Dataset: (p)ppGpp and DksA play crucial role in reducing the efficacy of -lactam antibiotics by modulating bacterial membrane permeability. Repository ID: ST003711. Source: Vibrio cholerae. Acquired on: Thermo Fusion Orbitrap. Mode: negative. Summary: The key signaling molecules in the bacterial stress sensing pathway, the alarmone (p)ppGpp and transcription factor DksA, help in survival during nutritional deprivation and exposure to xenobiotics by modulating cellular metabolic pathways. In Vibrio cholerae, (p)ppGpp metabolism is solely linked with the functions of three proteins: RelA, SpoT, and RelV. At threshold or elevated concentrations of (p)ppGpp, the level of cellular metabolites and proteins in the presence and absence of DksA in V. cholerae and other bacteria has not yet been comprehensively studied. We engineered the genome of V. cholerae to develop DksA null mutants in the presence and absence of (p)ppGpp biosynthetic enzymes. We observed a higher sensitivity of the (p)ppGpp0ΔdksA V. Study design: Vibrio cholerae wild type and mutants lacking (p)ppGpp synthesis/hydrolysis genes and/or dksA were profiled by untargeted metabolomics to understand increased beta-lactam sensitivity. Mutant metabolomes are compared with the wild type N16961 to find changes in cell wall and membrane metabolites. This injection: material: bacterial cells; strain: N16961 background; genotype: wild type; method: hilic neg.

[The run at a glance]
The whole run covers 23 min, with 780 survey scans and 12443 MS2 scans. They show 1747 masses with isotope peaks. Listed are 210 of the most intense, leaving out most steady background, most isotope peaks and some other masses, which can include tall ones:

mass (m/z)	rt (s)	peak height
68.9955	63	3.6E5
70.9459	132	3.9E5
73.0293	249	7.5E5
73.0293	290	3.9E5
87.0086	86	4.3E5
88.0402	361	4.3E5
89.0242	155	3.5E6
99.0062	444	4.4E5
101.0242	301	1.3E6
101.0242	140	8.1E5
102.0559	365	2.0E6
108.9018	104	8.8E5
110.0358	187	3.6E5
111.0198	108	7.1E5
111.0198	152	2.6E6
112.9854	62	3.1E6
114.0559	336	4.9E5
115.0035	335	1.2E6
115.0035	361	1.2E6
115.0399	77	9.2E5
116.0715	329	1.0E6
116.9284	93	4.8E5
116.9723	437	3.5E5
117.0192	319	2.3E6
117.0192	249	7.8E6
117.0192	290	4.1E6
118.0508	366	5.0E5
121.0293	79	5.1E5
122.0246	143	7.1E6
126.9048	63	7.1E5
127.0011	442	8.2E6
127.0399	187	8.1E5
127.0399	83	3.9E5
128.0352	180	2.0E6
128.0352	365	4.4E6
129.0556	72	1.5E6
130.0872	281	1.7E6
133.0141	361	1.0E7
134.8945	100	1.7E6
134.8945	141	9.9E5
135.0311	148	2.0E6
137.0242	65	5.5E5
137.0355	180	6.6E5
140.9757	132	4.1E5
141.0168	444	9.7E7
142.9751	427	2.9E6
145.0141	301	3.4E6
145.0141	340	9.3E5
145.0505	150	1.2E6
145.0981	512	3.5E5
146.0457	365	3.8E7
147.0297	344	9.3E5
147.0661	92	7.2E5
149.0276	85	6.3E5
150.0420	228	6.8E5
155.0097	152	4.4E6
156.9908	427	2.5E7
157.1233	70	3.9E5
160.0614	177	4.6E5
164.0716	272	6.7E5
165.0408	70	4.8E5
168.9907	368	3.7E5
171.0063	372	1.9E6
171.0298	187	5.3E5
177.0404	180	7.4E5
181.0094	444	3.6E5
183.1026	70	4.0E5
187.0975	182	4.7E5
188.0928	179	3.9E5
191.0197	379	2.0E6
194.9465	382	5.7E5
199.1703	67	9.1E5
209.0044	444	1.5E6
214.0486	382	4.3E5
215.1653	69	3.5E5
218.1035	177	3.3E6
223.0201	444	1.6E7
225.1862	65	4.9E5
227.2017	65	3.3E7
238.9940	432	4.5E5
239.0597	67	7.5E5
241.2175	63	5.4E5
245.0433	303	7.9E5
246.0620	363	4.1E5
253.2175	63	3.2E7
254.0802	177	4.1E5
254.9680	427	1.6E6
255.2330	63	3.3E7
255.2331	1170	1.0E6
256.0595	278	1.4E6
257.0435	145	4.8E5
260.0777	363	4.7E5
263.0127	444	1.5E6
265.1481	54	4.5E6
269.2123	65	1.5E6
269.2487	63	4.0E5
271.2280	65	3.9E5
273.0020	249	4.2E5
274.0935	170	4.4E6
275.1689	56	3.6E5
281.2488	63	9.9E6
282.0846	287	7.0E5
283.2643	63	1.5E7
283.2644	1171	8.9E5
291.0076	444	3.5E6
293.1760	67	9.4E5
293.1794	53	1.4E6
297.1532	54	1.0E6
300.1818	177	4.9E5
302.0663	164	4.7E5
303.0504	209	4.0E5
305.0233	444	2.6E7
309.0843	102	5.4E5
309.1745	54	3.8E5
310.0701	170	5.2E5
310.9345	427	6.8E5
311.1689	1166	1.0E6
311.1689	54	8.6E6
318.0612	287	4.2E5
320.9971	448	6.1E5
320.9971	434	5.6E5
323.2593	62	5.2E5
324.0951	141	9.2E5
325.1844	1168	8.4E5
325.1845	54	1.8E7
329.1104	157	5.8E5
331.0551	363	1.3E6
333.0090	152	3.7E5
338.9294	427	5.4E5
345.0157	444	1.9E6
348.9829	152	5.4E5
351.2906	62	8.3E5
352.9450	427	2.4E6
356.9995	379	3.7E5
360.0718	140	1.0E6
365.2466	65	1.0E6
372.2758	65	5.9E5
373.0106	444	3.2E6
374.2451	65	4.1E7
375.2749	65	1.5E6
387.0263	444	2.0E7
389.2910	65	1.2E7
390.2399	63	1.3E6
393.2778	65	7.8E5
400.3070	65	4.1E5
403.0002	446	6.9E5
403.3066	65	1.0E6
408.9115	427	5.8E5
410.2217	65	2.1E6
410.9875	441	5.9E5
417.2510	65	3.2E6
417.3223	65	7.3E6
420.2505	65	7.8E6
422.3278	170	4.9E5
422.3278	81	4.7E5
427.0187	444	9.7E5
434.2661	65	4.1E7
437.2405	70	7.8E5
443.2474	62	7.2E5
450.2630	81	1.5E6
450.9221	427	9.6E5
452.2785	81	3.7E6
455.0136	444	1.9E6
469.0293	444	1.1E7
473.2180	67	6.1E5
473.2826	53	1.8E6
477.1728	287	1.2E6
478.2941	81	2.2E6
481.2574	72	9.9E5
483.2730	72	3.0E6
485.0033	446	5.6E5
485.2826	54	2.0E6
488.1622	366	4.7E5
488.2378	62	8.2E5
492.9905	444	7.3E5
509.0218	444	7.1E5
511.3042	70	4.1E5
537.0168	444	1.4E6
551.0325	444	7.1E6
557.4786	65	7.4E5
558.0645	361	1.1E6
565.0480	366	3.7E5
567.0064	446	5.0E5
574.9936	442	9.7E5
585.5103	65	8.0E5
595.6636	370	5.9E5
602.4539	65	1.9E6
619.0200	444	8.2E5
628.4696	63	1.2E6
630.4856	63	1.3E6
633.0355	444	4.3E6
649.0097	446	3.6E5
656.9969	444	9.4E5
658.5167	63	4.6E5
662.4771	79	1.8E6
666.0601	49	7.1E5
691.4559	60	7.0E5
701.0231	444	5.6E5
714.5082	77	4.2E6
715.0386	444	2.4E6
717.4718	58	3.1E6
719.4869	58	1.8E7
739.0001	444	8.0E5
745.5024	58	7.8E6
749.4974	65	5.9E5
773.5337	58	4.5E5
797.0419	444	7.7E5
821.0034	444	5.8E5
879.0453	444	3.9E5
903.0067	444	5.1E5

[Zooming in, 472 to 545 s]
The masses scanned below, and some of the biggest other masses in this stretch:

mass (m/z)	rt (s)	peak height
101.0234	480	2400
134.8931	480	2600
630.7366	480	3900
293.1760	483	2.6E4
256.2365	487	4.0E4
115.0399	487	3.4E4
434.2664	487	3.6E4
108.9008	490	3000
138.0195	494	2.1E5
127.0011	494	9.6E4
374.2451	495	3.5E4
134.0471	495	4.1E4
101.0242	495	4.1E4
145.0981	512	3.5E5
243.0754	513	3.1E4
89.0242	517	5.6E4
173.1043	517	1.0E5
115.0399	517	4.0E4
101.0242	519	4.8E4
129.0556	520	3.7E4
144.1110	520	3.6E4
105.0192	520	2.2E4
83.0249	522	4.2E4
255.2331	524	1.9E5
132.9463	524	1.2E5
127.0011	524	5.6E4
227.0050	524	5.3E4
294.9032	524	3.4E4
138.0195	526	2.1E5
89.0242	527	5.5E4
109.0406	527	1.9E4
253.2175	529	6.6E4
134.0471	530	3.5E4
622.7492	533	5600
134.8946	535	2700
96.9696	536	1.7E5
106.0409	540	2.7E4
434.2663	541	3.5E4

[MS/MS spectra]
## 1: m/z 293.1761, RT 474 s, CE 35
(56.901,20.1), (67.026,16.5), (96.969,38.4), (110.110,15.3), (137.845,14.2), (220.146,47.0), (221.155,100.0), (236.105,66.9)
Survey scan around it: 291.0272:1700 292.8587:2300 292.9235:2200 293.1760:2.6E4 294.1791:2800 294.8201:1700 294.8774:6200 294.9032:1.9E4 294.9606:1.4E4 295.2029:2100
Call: Ion formula C17H25O4-; adduct and structure open. Estimated probability 1.00.
Peak formulas, by exact mass:
- 236.105 = C13H16O4-•
- 221.155 = C14H21O2- (loss of C3H4O2)
- 220.146 = C14H20O2-•

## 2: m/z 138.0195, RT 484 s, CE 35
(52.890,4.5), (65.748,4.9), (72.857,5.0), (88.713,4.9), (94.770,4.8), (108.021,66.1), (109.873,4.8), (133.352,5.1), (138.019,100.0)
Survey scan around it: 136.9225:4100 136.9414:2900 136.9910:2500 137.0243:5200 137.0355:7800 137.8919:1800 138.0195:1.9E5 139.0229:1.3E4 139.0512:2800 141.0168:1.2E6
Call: Ion formula C6H4NO3-; adduct and structure open. This scan alone may not settle the call.

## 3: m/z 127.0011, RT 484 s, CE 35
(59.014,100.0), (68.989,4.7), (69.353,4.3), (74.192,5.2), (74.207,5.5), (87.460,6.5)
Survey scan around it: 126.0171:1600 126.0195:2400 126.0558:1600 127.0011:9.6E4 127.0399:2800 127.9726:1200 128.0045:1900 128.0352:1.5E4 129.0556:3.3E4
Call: Ion formula probably C3H4NaO4-. This ion alone may not settle the call. Estimated probability 0.71.
Peak formulas, by exact mass:
- 59.014 = C2H3O2- (loss of CHNaO2)

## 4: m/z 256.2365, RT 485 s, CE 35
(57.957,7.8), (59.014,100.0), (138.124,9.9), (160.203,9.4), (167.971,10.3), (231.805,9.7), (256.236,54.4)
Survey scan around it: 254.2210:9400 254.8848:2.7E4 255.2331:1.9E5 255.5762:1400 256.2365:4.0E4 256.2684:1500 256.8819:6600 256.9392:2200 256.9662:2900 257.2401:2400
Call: C16H31O2-; most likely C16H32O2 as [M-H]-. No structure assigned. The selected precursor is its M+1 isotope peak. Estimated probability 0.74.

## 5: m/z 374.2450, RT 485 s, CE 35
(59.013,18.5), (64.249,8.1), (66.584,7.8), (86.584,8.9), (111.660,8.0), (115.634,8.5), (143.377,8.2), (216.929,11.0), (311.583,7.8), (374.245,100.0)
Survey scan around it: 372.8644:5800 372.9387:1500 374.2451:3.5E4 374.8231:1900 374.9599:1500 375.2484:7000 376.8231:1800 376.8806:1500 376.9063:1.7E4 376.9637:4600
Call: Ion formula probably C21H32N3O3-. This ion alone may not settle the call.

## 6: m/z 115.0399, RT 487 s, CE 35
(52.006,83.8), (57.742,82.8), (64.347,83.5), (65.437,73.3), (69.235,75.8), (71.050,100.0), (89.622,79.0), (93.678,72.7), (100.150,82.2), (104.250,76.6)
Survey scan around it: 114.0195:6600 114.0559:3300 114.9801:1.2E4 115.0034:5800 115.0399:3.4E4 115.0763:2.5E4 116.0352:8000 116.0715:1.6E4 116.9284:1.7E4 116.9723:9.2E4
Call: Ion formula probably C5H7O3-. Some main peaks are unassigned, so the spectrum may be mixed. The spectrum may be mixed.

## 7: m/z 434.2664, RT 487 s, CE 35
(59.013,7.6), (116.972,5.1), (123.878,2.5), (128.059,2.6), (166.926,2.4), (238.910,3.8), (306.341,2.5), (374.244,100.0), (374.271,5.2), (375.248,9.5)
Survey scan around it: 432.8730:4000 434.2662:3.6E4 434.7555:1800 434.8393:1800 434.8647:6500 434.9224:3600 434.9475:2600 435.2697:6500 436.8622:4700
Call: C23H36N3O5-; most likely C21H33N3O3 as [M+CH3COO]-. No structure assigned. Estimated probability 0.77.
Chance of each structure for C21H33N3O3 [M+CH3COO]-:
- CC(C)(C)C(=O)Nc1cc(NC(=O)C(C)(C)C)cc(NC(=O)C(C)(C)C)c1 (41%)
- N-[3,5-bis(3-methylbutanoylamino)phenyl]-3-methylbutanamide, CC(C)CC(=O)Nc1cc(NC(=O)CC(C)C)cc(NC(=O)CC(C)C)c1 (4%)
- none of these (55%)
Peak formulas, by exact mass:
- 374.244 = C21H32N3O3- (loss of C2H4O2)
- 59.013 = C2H3O2-

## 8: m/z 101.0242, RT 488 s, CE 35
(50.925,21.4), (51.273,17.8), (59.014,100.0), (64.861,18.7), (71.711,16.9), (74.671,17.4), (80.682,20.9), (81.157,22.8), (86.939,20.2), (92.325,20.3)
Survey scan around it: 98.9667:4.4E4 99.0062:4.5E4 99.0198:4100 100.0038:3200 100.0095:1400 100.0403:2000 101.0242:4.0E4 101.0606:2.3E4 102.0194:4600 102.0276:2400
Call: Ion formula probably C4H5O3-. Some main peaks are unassigned, so the spectrum may be mixed.

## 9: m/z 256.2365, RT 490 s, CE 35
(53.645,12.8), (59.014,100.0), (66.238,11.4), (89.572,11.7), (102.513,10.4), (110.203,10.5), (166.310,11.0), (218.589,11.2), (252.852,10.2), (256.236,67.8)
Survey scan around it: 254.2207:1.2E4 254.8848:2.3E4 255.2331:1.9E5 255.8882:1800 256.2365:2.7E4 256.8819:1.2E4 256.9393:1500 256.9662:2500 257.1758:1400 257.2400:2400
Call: Ion formula C16H31O2-; adduct and structure open. The selected precursor is its M+1 isotope peak. Estimated probability 0.98.

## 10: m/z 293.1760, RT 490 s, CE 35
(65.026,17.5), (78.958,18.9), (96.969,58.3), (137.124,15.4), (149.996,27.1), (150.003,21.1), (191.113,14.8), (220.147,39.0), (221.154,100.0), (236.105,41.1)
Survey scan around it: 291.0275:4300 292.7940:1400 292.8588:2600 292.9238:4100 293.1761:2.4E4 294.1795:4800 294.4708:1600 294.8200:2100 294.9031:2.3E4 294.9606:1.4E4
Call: Ion formula C17H25O4-; adduct and structure open. This scan alone may not settle the call. Estimated probability 0.98.
Peak formulas, by exact mass:
- 236.105 = C13H16O4-•
- 221.154 = C14H21O2- (loss of C3H4O2)
- 220.147 = C14H20O2-•

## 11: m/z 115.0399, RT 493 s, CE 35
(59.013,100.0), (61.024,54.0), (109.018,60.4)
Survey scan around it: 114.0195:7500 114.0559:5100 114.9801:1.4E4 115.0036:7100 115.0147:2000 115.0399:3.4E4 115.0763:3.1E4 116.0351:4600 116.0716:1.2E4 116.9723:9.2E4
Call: Ion formula C5H7O3-; adduct and structure open. This scan alone may not settle the call. The spectrum may be mixed.

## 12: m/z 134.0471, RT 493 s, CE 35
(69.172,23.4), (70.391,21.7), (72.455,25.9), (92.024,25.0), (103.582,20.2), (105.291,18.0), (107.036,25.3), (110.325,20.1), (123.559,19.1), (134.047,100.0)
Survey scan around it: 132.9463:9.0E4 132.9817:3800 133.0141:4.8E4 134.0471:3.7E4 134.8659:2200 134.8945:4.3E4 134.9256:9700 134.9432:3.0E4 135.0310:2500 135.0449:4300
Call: Ion formula C5H4N5-; adduct and structure open. This scan alone may not settle the call.

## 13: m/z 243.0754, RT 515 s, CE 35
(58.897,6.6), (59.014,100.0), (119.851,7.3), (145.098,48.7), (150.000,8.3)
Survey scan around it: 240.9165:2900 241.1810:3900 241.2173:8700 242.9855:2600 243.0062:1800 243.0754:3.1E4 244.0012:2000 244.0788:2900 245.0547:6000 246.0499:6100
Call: Losses from the precursor: H3PO4 to 145.098. Tentative formulas, best first: C6H16N2O6P- 0.63. Top candidate: [M-H]- of C6H17N2O6P. Under C6H16N2O6P-: assigned ions: 145.098 C6H13N2O2-, 59.014 C2H3O2-. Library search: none.

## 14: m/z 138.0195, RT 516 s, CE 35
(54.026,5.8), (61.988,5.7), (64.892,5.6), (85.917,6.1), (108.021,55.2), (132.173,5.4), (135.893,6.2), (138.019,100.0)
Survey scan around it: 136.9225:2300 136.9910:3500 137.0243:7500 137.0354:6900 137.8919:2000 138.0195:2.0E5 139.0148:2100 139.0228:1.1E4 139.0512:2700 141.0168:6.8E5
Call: Ion formula C6H4NO3-; adduct and structure open.

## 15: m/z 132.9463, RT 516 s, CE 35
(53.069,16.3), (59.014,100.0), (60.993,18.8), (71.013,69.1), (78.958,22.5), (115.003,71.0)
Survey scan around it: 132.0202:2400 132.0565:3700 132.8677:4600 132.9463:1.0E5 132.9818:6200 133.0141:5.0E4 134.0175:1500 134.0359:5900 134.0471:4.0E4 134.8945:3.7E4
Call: Formula: undetermined. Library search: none.

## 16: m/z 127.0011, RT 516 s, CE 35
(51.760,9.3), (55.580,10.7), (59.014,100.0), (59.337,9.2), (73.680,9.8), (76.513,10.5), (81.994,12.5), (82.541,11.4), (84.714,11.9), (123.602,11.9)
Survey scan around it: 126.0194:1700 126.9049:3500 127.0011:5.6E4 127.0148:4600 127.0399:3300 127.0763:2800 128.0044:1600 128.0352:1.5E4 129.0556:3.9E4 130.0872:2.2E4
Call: Ion formula probably C3H4NaO4-. This ion alone may not settle the call. Estimated probability 0.75.
Peak formulas, by exact mass:
- 59.014 = C2H3O2- (loss of CHNaO2)

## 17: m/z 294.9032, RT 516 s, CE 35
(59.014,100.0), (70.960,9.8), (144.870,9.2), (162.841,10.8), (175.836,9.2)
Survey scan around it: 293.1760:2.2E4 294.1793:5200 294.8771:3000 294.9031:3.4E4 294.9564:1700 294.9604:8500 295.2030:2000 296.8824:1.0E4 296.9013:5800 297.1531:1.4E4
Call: Probably not a sample metabolite as such: salt cluster ion, C4H6O8ClK2-. This scan alone may not settle the call. Estimated probability 0.95.

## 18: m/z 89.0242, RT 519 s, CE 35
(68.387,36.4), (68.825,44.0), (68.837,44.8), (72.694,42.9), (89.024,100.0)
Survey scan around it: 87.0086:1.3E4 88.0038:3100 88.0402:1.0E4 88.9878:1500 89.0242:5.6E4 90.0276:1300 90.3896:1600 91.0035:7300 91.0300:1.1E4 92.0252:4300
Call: Ion formula C3H5O3-; adduct and structure open. This scan alone may not settle the call. Some main peaks are unassigned, so the spectrum may be mixed.

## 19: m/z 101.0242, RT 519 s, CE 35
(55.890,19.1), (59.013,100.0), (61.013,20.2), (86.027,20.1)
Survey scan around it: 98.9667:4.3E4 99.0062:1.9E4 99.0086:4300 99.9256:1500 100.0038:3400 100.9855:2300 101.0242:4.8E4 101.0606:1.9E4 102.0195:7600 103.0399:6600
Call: Ion formula C4H5O3-; adduct and structure open. This scan alone may not settle the call. Estimated probability 0.92.
Peak formulas, by exact mass:
- 59.013 = C2H3O2- (loss of C2H2O)

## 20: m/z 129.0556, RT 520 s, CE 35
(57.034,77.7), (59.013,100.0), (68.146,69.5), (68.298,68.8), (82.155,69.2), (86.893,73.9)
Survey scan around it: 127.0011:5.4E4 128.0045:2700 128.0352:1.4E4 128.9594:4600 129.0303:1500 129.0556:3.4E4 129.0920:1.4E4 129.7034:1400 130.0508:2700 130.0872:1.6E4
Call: Ion formula C6H9O3-; adduct and structure open. Some main peaks are unassigned, so the spectrum may be mixed.

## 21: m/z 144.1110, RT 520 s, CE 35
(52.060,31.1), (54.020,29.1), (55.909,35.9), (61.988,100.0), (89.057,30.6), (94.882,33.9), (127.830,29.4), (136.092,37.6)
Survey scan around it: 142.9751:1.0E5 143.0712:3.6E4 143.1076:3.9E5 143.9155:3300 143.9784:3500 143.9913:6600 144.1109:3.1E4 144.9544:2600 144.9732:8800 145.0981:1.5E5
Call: Ion formula probably C8H15O2-. The selected precursor is its M+1 isotope peak.

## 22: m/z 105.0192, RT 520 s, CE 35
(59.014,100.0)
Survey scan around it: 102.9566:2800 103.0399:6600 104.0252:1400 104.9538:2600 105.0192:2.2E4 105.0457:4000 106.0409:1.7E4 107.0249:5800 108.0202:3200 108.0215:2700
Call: Ion formula probably C3H5O4-. This scan alone may not settle the call. Estimated probability 0.88.
Peak formulas, by exact mass:
- 59.014 = C2H3O2- (loss of CH2O2)

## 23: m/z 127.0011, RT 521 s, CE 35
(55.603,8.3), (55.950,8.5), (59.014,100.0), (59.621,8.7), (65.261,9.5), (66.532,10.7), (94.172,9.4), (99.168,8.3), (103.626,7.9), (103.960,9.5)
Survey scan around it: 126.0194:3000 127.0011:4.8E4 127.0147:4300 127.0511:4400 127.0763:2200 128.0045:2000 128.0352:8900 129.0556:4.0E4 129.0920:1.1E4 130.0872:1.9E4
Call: Ion formula probably C3H4NaO4-. This ion alone may not settle the call. Estimated probability 0.77.
Peak formulas, by exact mass:
- 59.014 = C2H3O2- (loss of CHNaO2)

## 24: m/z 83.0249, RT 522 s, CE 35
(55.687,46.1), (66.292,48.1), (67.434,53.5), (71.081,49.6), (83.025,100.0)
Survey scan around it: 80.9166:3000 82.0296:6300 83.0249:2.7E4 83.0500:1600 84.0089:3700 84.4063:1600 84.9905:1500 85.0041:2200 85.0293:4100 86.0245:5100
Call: Ion formula probably C3H3N2O-. This scan alone may not settle the call. Some main peaks are unassigned, so the spectrum may be mixed.

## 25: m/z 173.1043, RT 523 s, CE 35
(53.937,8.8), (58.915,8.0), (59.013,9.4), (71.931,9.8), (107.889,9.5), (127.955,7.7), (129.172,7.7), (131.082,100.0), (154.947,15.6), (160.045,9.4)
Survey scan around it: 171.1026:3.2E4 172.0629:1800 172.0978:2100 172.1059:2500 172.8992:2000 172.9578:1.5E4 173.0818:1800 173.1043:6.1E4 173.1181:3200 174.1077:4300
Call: C6H13N4O2-; most likely C6H14N4O2 as [M-H]-. No structure assigned. Estimated probability 0.91. Class: Carboxylic acids and derivatives. This scan alone may not settle the call.
Chance of each structure for C6H14N4O2 [M-H]-:
- Arginine, NC(N)=NCCCC(N)C(=O)O (42%)
- none of these (58%)
Peak formulas, by exact mass:
- 131.082 = C5H11N2O2- (loss of CH2N2)
- 59.013 = C2H3O2-

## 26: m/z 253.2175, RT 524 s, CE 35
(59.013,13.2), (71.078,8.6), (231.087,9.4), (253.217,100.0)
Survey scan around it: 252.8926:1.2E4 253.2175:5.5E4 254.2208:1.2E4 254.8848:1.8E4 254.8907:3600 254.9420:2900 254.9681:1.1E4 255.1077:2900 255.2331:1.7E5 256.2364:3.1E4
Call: Ion formula probably C16H29O2-.

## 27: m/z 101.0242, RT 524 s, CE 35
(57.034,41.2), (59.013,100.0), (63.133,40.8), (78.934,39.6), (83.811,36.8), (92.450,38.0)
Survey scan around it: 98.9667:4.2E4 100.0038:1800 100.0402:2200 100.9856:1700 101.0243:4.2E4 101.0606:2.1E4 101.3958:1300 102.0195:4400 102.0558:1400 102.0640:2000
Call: Ion formula probably C4H5O3-. Some main peaks are unassigned, so the spectrum may be mixed.

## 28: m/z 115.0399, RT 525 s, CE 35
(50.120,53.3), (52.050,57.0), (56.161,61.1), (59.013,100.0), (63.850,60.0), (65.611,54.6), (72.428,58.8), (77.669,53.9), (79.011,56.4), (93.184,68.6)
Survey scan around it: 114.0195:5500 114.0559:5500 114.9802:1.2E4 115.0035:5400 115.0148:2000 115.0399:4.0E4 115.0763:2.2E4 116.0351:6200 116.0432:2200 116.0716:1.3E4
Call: Ion formula C5H7O3-; adduct and structure open. This scan alone may not settle the call. Some main peaks are unassigned, so the spectrum may be mixed. The spectrum may be mixed.

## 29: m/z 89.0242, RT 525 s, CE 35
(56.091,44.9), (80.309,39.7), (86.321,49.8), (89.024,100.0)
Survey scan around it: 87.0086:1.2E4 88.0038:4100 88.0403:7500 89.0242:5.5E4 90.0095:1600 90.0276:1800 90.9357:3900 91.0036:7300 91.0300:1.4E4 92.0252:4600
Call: Ion formula C3H5O3-; adduct and structure open. This scan alone may not settle the call. Some main peaks are unassigned, so the spectrum may be mixed.

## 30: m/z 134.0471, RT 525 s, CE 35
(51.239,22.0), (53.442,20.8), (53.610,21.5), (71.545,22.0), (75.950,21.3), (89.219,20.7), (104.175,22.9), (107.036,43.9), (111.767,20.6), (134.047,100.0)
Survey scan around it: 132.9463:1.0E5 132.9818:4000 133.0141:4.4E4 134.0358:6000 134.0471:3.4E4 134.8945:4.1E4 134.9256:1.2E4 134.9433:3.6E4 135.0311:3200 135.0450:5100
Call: Ion formula C5H4N5-; adduct and structure open. This scan alone may not settle the call. Some main peaks are unassigned, so the spectrum may be mixed.

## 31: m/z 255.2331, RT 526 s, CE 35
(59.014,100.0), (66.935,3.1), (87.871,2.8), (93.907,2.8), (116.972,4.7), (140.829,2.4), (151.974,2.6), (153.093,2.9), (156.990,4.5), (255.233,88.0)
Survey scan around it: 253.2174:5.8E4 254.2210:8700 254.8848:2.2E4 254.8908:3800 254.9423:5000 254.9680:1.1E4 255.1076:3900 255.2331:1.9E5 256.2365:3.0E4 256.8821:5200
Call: C16H31O2-; most likely C16H32O2 as [M-H]-. No structure assigned. This scan alone may not settle the call. Estimated probability 0.89.
Chance of each structure for C16H32O2 [M-H]-:
- Tetradecyl acetate, CCCCCCCCCCCCCCOC(C)=O (14%)
- tetradecan-2-yl acetate, CCCCCCCCCCCCC(C)OC(C)=O (4%)
- none of these (82%)
Peak formulas, by exact mass:
- 255.233 = C16H31O2- (precursor)
- 59.014 = C2H3O2-

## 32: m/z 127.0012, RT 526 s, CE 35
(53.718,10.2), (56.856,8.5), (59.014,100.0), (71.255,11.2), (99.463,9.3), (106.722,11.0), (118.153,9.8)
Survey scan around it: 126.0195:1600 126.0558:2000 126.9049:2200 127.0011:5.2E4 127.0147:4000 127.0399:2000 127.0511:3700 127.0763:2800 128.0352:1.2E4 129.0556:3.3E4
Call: Ion formula probably C3H4NaO4-. This ion alone may not settle the call. Estimated probability 0.85.
Peak formulas, by exact mass:
- 59.014 = C2H3O2- (loss of CHNaO2)

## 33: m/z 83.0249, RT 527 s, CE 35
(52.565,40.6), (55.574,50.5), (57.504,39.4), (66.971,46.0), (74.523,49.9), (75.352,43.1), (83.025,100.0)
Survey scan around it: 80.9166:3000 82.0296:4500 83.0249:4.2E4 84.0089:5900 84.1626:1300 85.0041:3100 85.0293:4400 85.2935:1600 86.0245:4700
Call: Ion formula probably C3H3N2O-. This scan alone may not settle the call. Some main peaks are unassigned, so the spectrum may be mixed.

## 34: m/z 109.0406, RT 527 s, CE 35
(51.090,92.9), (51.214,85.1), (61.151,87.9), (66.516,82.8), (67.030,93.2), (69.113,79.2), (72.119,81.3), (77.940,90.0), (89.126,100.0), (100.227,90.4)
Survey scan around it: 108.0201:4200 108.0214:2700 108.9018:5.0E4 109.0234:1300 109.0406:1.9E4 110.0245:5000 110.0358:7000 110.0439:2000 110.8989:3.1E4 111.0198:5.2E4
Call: Ion formula C5H5N2O-; adduct and structure open. This scan alone may not settle the call. Some main peaks are unassigned, so the spectrum may be mixed. The spectrum may be mixed.

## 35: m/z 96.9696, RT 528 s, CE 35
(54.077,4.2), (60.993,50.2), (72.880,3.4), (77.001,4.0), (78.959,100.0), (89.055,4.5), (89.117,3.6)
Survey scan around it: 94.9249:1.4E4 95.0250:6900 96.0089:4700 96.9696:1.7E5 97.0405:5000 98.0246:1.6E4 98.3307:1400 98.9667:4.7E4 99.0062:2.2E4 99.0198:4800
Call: CH2ClO3-; most likely CH3ClO3 as [M-H]-. No structure assigned. This scan alone may not settle the call. Estimated probability 0.71.
Chance of each structure:
- chloromethanetriol, OC(O)(O)Cl as [M-H]- (25%)
- Carbonic acid, O=C(O)O as [M+Cl]- (5%)
- none of these (70%)
Peak formulas, by exact mass:
- 78.959 = CClO2- (loss of H2O)
- 60.993 = CHO3- (loss of HCl)

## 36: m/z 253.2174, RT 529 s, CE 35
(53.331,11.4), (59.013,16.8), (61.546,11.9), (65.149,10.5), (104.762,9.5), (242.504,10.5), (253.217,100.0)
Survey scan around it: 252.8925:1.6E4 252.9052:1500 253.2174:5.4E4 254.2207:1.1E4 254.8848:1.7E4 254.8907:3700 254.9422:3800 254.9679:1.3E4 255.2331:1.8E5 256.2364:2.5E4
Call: Ion formula probably C16H29O2-. This scan alone may not settle the call.

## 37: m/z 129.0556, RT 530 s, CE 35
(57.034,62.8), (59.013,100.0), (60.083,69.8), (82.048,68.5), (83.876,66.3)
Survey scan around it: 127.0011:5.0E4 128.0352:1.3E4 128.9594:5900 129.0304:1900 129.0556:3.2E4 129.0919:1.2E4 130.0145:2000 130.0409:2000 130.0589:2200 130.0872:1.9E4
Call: Ion formula probably C6H9O3-. Some main peaks are unassigned, so the spectrum may be mixed.

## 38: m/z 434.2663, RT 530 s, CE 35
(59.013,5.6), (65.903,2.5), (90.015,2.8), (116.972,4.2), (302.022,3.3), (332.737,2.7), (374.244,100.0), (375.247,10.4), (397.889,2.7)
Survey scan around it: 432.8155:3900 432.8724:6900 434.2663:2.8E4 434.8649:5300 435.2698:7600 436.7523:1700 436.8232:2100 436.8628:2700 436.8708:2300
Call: Ion formula probably C23H36N3O5-. This scan alone may not settle the call. Estimated probability 0.88.
Peak formulas, by exact mass:
- 374.244 = C21H32N3O3- (loss of C2H4O2)
- 59.013 = C2H3O2-

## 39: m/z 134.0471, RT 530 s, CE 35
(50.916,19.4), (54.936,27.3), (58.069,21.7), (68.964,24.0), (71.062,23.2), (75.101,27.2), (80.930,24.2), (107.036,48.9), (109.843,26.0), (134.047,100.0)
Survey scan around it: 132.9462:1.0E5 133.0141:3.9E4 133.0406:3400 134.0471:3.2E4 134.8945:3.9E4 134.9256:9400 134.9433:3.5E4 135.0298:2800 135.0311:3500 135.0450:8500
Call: Ion formula probably C5H4N5-. Some main peaks are unassigned, so the spectrum may be mixed.

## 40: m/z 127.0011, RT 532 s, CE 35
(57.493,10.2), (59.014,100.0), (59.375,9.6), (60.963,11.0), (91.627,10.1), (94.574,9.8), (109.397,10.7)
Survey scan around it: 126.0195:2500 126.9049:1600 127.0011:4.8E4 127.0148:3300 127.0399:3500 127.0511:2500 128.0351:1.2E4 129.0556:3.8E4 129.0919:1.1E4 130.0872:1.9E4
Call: Ion formula probably C3H4NaO4-. This ion alone may not settle the call. Estimated probability 0.78.
Peak formulas, by exact mass:
- 59.014 = C2H3O2- (loss of CHNaO2)

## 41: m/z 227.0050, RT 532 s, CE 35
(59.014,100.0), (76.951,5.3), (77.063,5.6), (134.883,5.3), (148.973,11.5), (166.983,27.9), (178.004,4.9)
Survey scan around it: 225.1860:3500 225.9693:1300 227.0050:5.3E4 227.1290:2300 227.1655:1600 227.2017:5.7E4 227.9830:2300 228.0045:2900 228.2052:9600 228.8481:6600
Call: Formula: undetermined. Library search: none. The spectrum may be mixed.

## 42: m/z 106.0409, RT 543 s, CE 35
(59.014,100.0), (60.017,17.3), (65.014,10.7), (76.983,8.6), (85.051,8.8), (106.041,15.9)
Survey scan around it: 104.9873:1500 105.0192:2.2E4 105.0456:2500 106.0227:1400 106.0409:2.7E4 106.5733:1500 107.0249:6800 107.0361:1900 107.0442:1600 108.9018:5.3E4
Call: Ion formula probably C5H4N3-. Possibly formed in the source. Some main peaks are unassigned, so the spectrum may be mixed.

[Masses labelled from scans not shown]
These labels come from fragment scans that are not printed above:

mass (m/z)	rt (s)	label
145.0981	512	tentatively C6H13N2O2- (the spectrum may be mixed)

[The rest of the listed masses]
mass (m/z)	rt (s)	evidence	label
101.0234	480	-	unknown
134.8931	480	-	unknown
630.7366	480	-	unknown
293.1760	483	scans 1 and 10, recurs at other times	C17H25O4- (perhaps background, or a peak's tail)
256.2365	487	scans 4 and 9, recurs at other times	perhaps an isotope peak of C16H31O2- (perhaps background, or a peak's tail)
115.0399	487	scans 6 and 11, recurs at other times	tentatively C5H7O3- (the spectrum may be mixed) (perhaps background, or a peak's tail)
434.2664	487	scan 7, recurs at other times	probably C21H33N3O3 [M+CH3COO]- (perhaps background, or a peak's tail)
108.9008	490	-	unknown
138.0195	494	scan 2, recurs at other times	probably C6H4NO3- (perhaps background, or a peak's tail)
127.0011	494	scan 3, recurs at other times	tentatively C3H4NaO4- (perhaps background, or a peak's tail)
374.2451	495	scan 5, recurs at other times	tentatively C21H32N3O3- (perhaps background, or a peak's tail)
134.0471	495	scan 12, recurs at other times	probably C5H4N5- (perhaps background, or a peak's tail)
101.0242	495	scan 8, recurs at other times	tentatively C4H5O3- (the spectrum may be mixed) (perhaps background, or a peak's tail)
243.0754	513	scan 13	unknown
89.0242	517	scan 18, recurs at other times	probably C3H5O3- (the spectrum may be mixed) (perhaps background, or a peak's tail)
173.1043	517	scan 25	probably C6H14N4O2 [M-H]-
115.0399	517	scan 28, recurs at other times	probably C5H7O3- (the spectrum may be mixed) (perhaps background, or a peak's tail)
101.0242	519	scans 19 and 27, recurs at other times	probably C4H5O3- (perhaps background, or a peak's tail)
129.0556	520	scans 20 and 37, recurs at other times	probably C6H9O3- (the spectrum may be mixed) (perhaps background, or a peak's tail)
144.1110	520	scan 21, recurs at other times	perhaps an isotope peak of C8H15O2- (perhaps background, or a peak's tail)
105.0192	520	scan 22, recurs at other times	tentatively C3H5O4- (perhaps background, or a peak's tail)
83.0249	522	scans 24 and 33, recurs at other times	tentatively C3H3N2O- (the spectrum may be mixed) (perhaps background, or a peak's tail)
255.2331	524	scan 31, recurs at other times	probably C16H32O2 [M-H]- (perhaps background, or a peak's tail)
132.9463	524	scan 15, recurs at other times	unknown (perhaps background, or a peak's tail)
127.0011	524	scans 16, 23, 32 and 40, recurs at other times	tentatively C3H4NaO4- (perhaps background, or a peak's tail)
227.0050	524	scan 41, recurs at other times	unknown (perhaps background, or a peak's tail)
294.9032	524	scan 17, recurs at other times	probably a salt cluster ion (perhaps background, or a peak's tail)
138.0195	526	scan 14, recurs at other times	probably C6H4NO3- (perhaps background, or a peak's tail)
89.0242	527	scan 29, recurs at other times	probably C3H5O3- (the spectrum may be mixed) (perhaps background, or a peak's tail)
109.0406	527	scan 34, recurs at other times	probably C5H5N2O- (the spectrum may be mixed) (perhaps background, or a peak's tail)
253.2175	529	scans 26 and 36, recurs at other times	tentatively C16H29O2- (perhaps background, or a peak's tail)
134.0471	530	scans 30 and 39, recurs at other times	probably C5H4N5- (the spectrum may be mixed) (perhaps background, or a peak's tail)
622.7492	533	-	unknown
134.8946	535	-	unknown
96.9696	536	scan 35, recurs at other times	probably CH3ClO3 [M-H]- (perhaps background, or a peak's tail)
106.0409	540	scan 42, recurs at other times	tentatively C5H4N3- (the spectrum may be mixed) (perhaps background, or a peak's tail)
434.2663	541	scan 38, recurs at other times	tentatively C23H36N3O5- (perhaps background, or a peak's tail)